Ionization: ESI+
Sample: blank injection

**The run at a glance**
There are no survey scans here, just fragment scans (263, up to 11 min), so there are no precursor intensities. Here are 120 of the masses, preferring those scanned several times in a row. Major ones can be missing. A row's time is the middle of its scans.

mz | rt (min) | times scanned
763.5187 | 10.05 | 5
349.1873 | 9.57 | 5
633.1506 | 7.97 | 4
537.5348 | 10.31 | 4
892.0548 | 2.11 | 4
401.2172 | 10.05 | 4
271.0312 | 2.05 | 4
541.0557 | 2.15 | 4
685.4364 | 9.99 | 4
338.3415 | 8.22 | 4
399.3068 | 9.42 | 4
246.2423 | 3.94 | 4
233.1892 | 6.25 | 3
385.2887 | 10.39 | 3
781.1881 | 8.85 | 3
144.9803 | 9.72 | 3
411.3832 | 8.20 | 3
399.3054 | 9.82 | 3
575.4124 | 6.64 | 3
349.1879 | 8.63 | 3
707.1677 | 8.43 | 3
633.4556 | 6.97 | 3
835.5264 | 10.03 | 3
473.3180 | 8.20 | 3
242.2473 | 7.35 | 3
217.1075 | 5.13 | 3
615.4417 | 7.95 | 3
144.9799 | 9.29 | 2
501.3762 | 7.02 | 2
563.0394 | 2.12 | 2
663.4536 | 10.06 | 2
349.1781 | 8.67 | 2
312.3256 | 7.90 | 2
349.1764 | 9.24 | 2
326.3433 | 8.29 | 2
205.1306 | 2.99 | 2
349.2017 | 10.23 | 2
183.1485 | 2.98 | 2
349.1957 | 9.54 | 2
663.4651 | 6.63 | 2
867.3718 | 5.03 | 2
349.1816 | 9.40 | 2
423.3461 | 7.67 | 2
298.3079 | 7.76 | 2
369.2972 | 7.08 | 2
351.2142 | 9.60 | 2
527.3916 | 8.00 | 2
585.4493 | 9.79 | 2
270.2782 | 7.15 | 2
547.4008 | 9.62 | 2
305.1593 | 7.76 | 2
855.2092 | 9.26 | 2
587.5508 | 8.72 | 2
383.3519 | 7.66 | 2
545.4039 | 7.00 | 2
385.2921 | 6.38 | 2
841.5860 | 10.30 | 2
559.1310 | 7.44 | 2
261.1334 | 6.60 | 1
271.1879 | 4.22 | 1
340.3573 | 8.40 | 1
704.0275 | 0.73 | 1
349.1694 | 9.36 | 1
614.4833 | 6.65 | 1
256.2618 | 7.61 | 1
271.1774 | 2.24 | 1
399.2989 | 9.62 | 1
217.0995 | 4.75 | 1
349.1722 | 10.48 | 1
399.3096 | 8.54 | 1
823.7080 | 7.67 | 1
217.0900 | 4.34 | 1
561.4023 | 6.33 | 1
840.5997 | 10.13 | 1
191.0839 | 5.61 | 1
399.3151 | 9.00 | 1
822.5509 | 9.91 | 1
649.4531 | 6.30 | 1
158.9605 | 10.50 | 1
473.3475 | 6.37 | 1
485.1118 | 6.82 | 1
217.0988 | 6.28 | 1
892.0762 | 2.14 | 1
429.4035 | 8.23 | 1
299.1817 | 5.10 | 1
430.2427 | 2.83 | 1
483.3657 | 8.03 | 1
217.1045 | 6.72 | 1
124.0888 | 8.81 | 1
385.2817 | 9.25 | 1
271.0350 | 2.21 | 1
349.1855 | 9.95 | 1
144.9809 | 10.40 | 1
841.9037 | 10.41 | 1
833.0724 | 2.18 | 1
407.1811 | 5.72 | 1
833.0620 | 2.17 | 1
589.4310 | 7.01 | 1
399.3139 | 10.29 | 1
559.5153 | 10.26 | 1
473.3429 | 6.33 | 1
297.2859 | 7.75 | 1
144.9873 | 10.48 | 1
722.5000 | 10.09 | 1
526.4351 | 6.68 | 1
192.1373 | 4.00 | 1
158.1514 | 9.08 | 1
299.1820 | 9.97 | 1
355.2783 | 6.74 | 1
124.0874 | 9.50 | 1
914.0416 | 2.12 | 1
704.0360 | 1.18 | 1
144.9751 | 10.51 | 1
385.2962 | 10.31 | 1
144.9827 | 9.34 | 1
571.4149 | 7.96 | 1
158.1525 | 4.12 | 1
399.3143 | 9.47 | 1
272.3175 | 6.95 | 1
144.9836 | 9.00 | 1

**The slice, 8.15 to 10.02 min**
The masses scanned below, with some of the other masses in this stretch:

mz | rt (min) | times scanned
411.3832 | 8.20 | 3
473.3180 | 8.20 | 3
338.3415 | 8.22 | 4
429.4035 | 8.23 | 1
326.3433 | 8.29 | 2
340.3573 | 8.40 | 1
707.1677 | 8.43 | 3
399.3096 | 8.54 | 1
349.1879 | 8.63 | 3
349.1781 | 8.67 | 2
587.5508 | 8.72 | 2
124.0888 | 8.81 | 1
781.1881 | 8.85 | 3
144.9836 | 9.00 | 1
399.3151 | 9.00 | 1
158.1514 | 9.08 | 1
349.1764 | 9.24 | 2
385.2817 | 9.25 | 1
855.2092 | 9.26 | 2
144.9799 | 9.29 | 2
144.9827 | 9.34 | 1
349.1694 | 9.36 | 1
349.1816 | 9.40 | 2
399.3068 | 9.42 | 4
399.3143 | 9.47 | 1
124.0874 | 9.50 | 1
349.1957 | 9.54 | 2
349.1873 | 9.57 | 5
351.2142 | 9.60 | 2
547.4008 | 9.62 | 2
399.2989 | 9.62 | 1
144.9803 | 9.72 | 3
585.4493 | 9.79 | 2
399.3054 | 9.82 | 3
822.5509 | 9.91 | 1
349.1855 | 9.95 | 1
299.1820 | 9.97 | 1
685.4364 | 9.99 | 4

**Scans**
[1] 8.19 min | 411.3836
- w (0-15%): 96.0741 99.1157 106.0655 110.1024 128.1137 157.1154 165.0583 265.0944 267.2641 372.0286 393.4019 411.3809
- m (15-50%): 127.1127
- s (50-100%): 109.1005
Ion C26H51O3+, likely [M+H]+ of C26H50O3; structure open. This scan alone may not settle the call. (p = 0.73).
Ranked candidates for C26H50O3 [M+H]+:
4-(oxolan-2-yl)butan-2-yl octadecanoate, CCCCCCCCCCCCCCCCCC(=O)OC(C)CCC1CCCO1, p=13%
6-(oxiran-2-yl)hexyl octadecanoate, CCCCCCCCCCCCCCCCCC(=O)OCCCCCCC1CO1, p=4%
not listed, p=83%
Peak formulas, by exact mass:
99.1157: C7H15+
109.1005: C8H13+
411.3809: precursor

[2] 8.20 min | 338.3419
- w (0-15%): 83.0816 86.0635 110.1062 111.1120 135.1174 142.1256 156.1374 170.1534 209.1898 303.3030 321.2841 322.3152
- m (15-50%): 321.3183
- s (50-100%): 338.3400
The ion is C22H44NO+.

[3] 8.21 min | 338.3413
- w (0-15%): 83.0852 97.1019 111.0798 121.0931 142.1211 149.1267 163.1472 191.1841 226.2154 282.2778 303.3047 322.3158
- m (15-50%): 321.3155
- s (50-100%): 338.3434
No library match. Formula candidates: C22H44NO+, score 0.90. Top candidate: [M+H]+ of C22H43NO. Assuming C22H44NO+: peaks explained: 321.3155 C22H41O+, 303.3047 C22H39+, 282.2778 C18H36NO+, 226.2154 C14H28NO+, 163.1472 C12H19+, 111.0798 C7H11O+, 97.1019 C7H13+, 83.0852 C6H11+. Losses from the precursor: NH3 to 321.3155, H2O + NH3 to 303.3047, C4H8 to 282.2778.

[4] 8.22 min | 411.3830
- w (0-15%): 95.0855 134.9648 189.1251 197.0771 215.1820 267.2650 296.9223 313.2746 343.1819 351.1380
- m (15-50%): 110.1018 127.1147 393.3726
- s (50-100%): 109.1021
The ion is C26H51O3+. This scan alone may not settle the call.

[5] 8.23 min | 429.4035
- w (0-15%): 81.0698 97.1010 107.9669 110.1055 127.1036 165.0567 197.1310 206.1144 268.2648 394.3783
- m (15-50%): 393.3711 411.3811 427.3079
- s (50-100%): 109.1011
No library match. Formula: undetermined. Low-mass fragments fit 109.1011 C8H13+, 81.0698 C6H9+.

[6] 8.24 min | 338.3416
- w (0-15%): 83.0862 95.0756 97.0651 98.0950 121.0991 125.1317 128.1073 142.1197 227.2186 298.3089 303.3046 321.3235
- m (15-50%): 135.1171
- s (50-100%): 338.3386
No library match. Formula: undetermined. Losses from the precursor: H2O + NH3 to 303.3046. Low-mass fragments fit 135.1171 C10H15+, 128.1073 C7H14NO+, 125.1317 C9H17+, 97.0651 C6H9O+.

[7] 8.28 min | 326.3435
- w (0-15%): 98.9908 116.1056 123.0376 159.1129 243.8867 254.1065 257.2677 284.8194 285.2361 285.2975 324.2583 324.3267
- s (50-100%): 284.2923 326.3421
Tentative composition C21H44NO+. This scan alone may not settle the call.

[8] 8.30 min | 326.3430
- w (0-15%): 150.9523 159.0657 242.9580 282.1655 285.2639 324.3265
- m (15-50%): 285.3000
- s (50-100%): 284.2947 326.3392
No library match. Formula candidates: C21H44NO+, score 0.33. Losses from the precursor: C3H6 to 284.2947.

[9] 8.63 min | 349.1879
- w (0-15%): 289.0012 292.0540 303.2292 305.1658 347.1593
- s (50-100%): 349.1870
Tentative composition C20H26N2NaO2+.

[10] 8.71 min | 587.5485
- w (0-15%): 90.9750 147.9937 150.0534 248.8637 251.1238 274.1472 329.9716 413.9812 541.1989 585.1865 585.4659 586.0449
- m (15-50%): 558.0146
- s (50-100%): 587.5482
Tentative composition C36H72N2NaO2+. Another ion of the same compound would help confirm this.

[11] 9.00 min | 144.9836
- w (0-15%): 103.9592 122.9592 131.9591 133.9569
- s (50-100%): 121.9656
Tentative composition C5H2N2NaS+. This scan alone may not settle the call. Some main peaks are unassigned, so the spectrum may be mixed.

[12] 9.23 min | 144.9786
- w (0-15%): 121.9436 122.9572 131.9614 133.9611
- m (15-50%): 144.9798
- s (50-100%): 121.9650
Reads as inorganic or metal-containing ion. This scan alone may not settle the call. (p = 0.72)

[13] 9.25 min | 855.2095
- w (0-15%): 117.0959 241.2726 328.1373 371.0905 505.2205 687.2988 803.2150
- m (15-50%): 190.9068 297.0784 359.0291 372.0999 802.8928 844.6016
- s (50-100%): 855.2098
Tentative composition C42H40NaO18+.

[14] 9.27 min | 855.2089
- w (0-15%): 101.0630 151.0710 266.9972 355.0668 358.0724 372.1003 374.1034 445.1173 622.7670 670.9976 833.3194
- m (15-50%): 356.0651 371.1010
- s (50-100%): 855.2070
Tentative composition C42H40NaO18+. This scan alone may not settle the call.

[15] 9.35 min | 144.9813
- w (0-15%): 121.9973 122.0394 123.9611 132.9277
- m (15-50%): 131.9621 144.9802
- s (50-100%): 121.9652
Reads as inorganic or metal-containing ion. (p = 0.80)

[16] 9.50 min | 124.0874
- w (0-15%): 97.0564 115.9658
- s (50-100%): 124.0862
Tentative composition C6H10N3+. This scan alone may not settle the call.

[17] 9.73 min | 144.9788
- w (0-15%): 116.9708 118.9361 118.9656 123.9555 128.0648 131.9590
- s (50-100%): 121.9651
Reads as inorganic or metal-containing ion. This scan alone may not settle the call. (p = 0.78)

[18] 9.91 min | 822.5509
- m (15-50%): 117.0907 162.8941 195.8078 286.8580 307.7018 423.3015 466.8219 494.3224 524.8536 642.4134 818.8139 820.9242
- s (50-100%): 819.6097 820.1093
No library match. Formula: undetermined. Low-mass fragments fit 117.0907 C6H13O2+.

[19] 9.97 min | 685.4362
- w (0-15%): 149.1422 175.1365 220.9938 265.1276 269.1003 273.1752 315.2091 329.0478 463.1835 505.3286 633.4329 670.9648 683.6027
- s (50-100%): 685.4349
The ion is C42H63NaO4P+. Another ion of the same compound would help confirm this.

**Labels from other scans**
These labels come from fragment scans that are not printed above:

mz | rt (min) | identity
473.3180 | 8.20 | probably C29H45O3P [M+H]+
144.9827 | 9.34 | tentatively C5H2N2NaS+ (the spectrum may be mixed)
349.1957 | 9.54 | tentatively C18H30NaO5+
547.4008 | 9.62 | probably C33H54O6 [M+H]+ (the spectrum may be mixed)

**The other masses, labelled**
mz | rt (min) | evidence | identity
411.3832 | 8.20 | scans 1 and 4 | probably C26H50O3 [M+H]+
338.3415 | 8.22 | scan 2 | probably C22H44NO+
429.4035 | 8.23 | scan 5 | unknown
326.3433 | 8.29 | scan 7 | tentatively C21H44NO+
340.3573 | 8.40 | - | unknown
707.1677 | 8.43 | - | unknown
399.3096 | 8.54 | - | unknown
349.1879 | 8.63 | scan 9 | tentatively C20H26N2NaO2+
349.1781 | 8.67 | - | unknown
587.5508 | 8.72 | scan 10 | tentatively C36H72N2NaO2+
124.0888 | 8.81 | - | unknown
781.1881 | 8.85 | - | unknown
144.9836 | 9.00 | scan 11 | tentatively C5H2N2NaS+ (the spectrum may be mixed)
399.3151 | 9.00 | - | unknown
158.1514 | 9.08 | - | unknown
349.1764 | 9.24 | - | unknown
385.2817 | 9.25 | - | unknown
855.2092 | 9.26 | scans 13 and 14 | tentatively C42H40NaO18+
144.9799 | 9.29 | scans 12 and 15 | probably an inorganic or metal-containing ion
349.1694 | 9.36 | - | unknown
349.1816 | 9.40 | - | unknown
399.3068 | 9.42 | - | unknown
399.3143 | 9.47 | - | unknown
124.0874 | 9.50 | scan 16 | tentatively C6H10N3+
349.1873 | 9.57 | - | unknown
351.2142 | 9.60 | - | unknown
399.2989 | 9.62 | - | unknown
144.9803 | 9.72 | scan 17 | probably an inorganic or metal-containing ion
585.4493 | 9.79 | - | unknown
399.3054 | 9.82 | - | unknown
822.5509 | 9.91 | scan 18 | unknown
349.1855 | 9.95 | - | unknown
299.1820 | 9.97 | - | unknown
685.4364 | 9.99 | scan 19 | probably C42H63NaO4P+